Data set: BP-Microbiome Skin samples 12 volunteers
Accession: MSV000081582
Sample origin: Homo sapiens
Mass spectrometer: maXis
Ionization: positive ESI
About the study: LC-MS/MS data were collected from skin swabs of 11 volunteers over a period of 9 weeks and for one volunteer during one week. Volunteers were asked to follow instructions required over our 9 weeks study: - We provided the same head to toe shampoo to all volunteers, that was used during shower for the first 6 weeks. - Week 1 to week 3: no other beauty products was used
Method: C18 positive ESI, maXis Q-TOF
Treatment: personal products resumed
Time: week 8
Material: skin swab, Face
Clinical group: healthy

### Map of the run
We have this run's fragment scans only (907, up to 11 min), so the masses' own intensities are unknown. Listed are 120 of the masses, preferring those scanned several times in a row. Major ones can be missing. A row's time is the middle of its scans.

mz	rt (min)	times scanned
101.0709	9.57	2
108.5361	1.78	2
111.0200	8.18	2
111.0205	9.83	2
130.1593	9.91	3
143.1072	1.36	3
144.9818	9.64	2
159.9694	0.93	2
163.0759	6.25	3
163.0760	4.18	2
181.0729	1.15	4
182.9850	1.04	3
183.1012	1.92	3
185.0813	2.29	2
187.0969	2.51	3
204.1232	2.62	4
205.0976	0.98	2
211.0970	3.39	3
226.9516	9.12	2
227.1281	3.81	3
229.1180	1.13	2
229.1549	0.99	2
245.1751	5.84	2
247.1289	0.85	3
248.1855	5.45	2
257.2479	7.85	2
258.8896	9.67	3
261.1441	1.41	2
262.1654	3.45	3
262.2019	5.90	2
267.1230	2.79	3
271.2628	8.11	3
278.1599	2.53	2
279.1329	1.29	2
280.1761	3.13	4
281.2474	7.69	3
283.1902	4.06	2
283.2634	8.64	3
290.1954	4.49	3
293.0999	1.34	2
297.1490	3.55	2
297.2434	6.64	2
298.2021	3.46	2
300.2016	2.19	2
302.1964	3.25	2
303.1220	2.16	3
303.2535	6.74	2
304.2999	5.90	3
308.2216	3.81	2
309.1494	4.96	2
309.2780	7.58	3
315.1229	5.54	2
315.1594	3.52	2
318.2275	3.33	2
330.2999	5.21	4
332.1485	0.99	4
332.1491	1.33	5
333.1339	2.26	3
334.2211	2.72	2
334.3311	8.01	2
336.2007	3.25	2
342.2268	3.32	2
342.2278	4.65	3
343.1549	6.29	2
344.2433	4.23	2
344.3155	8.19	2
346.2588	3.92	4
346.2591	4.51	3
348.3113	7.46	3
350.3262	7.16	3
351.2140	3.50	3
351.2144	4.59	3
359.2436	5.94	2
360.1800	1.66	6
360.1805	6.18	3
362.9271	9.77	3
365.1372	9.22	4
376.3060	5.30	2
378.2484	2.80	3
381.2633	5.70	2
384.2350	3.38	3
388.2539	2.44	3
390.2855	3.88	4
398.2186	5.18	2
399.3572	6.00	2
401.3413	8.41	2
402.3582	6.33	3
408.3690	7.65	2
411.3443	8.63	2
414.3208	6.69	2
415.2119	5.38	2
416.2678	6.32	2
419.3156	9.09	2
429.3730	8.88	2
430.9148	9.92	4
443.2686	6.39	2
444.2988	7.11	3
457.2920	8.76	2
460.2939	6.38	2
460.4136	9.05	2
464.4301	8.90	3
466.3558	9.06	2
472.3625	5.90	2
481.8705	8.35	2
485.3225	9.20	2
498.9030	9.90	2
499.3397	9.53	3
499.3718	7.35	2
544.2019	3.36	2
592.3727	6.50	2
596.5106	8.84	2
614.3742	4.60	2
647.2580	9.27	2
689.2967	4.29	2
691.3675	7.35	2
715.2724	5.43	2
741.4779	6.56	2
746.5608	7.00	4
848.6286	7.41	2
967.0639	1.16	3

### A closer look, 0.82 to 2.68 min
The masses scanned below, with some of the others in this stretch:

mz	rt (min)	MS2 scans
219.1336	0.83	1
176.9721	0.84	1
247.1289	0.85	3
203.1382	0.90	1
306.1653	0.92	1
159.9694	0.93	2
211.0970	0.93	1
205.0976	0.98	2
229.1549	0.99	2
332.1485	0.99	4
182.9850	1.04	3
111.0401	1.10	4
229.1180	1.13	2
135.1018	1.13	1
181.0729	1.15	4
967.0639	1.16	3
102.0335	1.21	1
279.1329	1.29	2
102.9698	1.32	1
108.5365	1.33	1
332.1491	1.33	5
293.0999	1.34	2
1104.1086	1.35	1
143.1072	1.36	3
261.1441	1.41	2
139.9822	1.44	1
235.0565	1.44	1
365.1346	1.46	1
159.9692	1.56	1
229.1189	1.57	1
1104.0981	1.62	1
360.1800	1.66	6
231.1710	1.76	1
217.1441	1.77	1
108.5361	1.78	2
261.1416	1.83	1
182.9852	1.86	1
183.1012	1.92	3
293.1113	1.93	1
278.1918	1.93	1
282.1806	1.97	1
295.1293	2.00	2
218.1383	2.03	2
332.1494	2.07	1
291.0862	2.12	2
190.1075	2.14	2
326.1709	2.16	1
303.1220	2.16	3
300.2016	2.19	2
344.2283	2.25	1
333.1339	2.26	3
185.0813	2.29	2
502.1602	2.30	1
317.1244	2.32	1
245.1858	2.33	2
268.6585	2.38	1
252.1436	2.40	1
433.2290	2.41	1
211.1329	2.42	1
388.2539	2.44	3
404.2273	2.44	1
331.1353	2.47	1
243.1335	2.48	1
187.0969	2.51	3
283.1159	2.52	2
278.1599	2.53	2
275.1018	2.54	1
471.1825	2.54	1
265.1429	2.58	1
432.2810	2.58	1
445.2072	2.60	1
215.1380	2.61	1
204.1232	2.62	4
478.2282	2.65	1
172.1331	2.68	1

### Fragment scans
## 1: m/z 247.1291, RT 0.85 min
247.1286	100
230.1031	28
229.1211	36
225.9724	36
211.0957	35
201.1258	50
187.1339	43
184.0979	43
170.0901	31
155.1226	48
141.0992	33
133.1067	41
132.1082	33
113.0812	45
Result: Best ion formula, uncertain: C10H19N2O5+. The call may need more than this one scan.

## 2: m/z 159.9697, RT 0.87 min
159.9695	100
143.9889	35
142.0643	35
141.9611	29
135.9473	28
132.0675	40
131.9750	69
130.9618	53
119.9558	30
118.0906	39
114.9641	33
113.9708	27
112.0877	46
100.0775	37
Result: Best ion formula, uncertain: C4H2NO4S+. This scan alone may not settle the call. Much of the strong signal is not assigned to this ion.

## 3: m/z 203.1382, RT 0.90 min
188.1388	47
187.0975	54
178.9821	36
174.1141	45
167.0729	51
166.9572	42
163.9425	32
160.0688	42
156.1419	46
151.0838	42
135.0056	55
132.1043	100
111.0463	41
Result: Composition C9H19N2O3+; not identified further. This scan alone may not settle the call. Much of the strong signal is not assigned to this ion.

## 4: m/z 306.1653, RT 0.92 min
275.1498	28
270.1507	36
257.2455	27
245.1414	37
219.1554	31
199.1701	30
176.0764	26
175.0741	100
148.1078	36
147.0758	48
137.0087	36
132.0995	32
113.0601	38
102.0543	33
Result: Fragments with one fitting formula: 102.0543 C4H8NO2+.

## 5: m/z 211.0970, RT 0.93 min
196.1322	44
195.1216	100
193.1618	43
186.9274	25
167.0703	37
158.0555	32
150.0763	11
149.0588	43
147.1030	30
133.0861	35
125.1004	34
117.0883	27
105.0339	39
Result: Best ion formula, uncertain: C11H15O4+. This scan alone may not settle the call. Much of the strong signal is not assigned to this ion.

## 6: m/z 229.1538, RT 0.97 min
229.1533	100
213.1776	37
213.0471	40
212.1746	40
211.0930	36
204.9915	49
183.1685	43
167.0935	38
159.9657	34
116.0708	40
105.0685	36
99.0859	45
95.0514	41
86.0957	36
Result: Fragments with one fitting formula: 116.0708 C5H10NO2+, 86.0957 C5H12N+.

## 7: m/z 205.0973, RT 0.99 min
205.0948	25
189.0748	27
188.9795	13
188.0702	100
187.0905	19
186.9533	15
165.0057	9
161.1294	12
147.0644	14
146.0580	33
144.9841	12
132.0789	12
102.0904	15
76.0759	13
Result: C11H13N2O2+; most likely C11H12N2O2 as [M+H]+. No structure assigned.

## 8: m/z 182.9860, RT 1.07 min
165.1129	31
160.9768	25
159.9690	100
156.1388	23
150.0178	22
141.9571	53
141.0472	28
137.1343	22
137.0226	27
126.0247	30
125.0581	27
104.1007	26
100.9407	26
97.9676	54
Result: Reads as inorganic or metal-containing ion. This scan alone may not settle the call. Confidence 0.78.

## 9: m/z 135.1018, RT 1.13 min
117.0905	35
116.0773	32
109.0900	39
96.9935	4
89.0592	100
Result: C6H15O3+; most likely C6H14O3 as [M+H]+. No structure assigned. Confidence 0.92. Class: Organooxygen compounds.
Chance of each structure for C6H14O3 [M+H]+:
2-(2-Ethoxyethoxy)ethanol, CCOCCOCCO (25%)
something else (75%)
Assigned peaks:
117.0905: C6H13O2+ (loss of H2O)
89.0592: C4H9O2+ (loss of C2H6O)

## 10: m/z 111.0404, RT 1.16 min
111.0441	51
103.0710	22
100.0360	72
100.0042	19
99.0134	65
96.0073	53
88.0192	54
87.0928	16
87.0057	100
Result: No annotation.

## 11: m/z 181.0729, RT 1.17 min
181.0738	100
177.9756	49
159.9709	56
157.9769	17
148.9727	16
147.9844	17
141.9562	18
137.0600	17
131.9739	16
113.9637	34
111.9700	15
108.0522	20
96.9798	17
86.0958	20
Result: Reads as inorganic or metal-containing ion. This scan alone may not settle the call. Confidence 0.76.

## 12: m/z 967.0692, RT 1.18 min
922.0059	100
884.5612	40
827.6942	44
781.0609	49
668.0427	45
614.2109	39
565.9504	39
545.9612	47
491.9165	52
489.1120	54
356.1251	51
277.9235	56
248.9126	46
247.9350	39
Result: Mass differences fit C2H7N to 922.0059.

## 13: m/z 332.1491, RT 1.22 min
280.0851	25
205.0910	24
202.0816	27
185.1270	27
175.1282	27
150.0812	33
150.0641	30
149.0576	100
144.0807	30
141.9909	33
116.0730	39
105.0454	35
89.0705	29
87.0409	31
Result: Best ion formula, uncertain: C18H22NO5+. This scan alone may not settle the call. Much of the strong signal is not assigned to this ion.

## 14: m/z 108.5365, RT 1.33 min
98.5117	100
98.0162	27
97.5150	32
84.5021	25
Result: Reads as inorganic or metal-containing ion. This scan alone may not settle the call. Confidence 0.72.

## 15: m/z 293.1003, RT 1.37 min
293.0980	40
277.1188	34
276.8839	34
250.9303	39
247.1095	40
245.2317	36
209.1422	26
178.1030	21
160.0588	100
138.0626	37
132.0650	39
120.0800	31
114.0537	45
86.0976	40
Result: Tentatively EDTA, O=C(O)CN(CCN(CC(=O)O)CC(=O)O)CC(=O)O or a related isomer (C10H16N2O8, [M+H]+). Confidence 0.61. Class: Carboxylic acids and derivatives.
Chance of each structure for C10H16N2O8 [M+H]+:
EDTA, O=C(O)CN(CCN(CC(=O)O)CC(=O)O)CC(=O)O (44%)
something else (56%)
Assigned peaks:
293.0980: C10H17N2O8+ (precursor)
160.0588: C6H10NO4+
132.0650: C5H10NO3+
120.0800: C8H10N+
114.0537: C5H8NO2+
86.0976: C5H12N+

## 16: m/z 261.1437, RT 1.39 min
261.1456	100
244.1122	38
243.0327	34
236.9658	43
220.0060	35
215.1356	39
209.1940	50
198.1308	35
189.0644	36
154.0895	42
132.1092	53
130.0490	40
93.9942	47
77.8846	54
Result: Composition C11H21N2O5+; not identified further. This scan alone may not settle the call. Much of the strong signal is not assigned to this ion.

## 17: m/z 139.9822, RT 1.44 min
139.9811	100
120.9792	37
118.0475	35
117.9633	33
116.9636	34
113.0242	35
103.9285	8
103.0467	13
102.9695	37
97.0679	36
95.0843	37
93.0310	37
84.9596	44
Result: Reads as inorganic or metal-containing ion. This scan alone may not settle the call. Confidence 0.77.

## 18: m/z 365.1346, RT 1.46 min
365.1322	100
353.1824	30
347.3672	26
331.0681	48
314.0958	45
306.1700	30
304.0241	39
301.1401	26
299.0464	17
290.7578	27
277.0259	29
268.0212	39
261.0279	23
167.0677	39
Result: Best ion formula, uncertain: C20H22NaO5+. Another ion of the same compound would help confirm this. Much of the strong signal is not assigned to this ion.

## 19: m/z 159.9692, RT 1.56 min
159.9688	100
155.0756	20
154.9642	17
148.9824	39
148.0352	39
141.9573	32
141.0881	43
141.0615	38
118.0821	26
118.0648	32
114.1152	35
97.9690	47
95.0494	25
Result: Best ion formula, uncertain: C4H2NO4S+. This scan alone may not settle the call. Much of the strong signal is not assigned to this ion.

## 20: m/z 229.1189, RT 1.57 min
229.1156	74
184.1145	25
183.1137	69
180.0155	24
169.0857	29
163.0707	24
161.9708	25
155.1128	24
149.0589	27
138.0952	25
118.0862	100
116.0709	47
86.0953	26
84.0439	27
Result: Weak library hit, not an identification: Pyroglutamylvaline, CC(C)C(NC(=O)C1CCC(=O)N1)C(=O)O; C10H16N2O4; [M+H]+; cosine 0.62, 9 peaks. Ranked ion formulas (unconfirmed): C10H17N2O4+ 0.82. The first would be C10H16N2O4 as [M+H]+. If C10H17N2O4+: assigned ions: 183.1137 C9H15N2O2+, 169.0857 C9H13O3+, 163.0707 C5H11N2O4+, 149.0589 C9H9O2+, 118.0862 C5H12NO2+, 116.0709 C5H10NO2+, 86.0953 C5H12N+, 84.0439 C4H6NO+. Mass differences fit CH2O2 to 183.1137.

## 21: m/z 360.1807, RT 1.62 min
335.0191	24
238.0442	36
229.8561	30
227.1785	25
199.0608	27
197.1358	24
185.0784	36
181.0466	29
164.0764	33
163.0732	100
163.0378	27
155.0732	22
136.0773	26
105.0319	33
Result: Best ion formula, uncertain: C20H26NO5+. Much of the strong signal is not assigned to this ion.

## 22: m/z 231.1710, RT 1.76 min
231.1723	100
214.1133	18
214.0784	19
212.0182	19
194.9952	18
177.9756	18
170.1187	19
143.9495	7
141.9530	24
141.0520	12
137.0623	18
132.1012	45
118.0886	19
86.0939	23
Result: Fragments with one fitting formula: 170.1187 C9H16NO2+.

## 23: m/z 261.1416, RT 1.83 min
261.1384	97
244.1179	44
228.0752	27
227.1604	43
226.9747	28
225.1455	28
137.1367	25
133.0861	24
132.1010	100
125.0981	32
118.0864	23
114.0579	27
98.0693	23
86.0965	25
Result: Fragments with one fitting formula: 118.0864 C5H12NO2+, 86.0965 C5H12N+.

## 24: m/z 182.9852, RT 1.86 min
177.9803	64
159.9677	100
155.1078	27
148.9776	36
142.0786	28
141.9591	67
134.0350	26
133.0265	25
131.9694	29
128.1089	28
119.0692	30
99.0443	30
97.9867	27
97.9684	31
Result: Reads as inorganic or metal-containing ion. This scan alone may not settle the call. Confidence 0.78.

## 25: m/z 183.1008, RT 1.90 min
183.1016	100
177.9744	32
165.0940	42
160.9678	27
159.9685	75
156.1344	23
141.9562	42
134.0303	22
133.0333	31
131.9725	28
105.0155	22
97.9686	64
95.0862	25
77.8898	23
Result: Best ion formula, uncertain: C10H15O3+. This scan alone may not settle the call. Much of the strong signal is not assigned to this ion.

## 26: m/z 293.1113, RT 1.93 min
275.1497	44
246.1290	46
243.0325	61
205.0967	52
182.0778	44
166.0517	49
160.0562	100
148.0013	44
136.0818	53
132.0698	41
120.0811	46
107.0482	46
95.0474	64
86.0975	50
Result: Fragments with one fitting formula: 120.0811 C8H10N+, 86.0975 C5H12N+.

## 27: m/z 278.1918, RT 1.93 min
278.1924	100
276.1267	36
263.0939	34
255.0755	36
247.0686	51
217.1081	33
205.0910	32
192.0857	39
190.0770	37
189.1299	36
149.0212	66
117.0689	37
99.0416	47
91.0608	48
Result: Best ion formula, uncertain: C20H24N+. This scan alone may not settle the call. Much of the strong signal is not assigned to this ion.

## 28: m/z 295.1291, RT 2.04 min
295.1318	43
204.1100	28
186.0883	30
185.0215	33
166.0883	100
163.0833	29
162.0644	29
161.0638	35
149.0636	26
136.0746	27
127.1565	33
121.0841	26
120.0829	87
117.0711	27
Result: Best ion formula, uncertain: C14H19N2O5+. Much of the strong signal is not assigned to this ion.

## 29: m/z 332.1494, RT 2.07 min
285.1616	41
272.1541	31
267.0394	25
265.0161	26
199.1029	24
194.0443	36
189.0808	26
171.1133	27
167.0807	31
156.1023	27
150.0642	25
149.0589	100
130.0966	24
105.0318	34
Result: Best ion formula, uncertain: C18H22NO5+. Much of the strong signal is not assigned to this ion.

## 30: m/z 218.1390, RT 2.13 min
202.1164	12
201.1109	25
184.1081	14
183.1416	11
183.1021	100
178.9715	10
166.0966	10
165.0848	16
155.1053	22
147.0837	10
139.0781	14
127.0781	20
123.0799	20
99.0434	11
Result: Composition C10H20NO4+; not identified further. Confidence 0.98.
Assigned peaks:
201.1109: C10H17O4+ (loss of NH3)
183.1021: C10H15O3+ (loss of H2O + NH3)
155.1053: C9H15O2+ (loss of CH5NO2)
123.0799: C8H11O+
99.0434: C5H7O2+

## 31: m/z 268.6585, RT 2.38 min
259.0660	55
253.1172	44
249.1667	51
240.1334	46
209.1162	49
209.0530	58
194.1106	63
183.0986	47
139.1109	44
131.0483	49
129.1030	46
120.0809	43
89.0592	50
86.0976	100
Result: No confident match or formula.

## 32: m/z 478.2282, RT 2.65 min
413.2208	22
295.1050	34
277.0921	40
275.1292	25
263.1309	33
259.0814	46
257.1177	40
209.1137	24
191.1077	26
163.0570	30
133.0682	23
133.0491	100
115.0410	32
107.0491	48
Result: Composition C21H36NO11+; not identified further. Confidence 0.97.
Assigned peaks:
277.0921: C11H17O8+
259.0814: C11H15O7+
257.1177: C16H17O3+
191.1077: C12H15O2+
133.0491: C5H9O4+
107.0491: C7H7O+

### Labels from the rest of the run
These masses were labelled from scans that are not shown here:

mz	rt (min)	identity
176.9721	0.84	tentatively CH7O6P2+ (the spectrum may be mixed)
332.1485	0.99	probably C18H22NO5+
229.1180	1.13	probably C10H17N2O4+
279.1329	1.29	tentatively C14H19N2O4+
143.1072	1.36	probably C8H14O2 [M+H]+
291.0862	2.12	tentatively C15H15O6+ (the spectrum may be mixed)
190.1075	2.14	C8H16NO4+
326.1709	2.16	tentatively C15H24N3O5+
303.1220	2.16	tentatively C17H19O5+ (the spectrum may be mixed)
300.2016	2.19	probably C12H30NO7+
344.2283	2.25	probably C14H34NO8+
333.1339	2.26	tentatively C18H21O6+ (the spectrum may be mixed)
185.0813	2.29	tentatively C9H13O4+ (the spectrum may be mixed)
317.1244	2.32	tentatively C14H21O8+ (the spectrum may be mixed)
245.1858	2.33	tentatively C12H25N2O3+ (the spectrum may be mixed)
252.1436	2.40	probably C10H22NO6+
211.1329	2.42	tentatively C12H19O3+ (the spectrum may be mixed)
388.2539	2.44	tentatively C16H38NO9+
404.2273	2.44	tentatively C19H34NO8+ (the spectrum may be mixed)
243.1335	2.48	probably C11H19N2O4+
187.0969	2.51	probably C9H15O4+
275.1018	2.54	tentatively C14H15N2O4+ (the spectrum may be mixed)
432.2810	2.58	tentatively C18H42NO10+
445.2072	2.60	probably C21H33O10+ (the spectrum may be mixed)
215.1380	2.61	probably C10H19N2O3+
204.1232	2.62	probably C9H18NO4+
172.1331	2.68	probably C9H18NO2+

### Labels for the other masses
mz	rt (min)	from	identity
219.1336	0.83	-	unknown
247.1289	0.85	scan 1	tentatively C10H19N2O5+
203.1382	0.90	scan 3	probably C9H19N2O3+ (the spectrum may be mixed)
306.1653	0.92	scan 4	unknown
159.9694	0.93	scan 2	tentatively C4H2NO4S+ (the spectrum may be mixed)
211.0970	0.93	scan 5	tentatively C11H15O4+ (the spectrum may be mixed)
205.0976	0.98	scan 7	probably C11H12N2O2 [M+H]+
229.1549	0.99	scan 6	unknown
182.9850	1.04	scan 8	probably an inorganic or metal-containing ion
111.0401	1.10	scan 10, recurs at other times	unknown (perhaps background, or a peak's tail)
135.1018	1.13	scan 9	probably C6H14O3 [M+H]+
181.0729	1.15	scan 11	probably an inorganic or metal-containing ion
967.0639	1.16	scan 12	unknown
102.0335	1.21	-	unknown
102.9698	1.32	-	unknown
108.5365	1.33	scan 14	probably an inorganic or metal-containing ion
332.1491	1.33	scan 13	tentatively C18H22NO5+ (the spectrum may be mixed)
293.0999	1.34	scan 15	tentatively EDTA or an isomer, C10H16N2O8 [M+H]+, usually a lab contaminant
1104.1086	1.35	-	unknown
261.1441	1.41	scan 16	probably C11H21N2O5+ (the spectrum may be mixed)
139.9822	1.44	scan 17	probably an inorganic or metal-containing ion
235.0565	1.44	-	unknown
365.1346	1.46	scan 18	tentatively C20H22NaO5+ (the spectrum may be mixed)
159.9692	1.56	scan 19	tentatively C4H2NO4S+ (the spectrum may be mixed)
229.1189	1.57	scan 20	unknown
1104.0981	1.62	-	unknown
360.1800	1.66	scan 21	tentatively C20H26NO5+ (the spectrum may be mixed)
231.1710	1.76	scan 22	unknown
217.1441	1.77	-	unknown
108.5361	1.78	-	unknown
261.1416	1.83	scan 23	unknown
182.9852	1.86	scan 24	probably an inorganic or metal-containing ion
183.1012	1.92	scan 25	tentatively C10H15O3+ (the spectrum may be mixed)
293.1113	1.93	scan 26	unknown
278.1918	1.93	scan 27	tentatively C20H24N+ (the spectrum may be mixed)
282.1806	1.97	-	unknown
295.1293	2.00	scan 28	tentatively C14H19N2O5+ (the spectrum may be mixed)
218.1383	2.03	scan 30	C10H20NO4+
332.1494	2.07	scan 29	tentatively C18H22NO5+ (the spectrum may be mixed)
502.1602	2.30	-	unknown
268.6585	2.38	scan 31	unknown
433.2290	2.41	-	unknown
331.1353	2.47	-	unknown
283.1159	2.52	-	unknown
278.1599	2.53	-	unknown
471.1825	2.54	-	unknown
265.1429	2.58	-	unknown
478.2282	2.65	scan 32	C21H36NO11+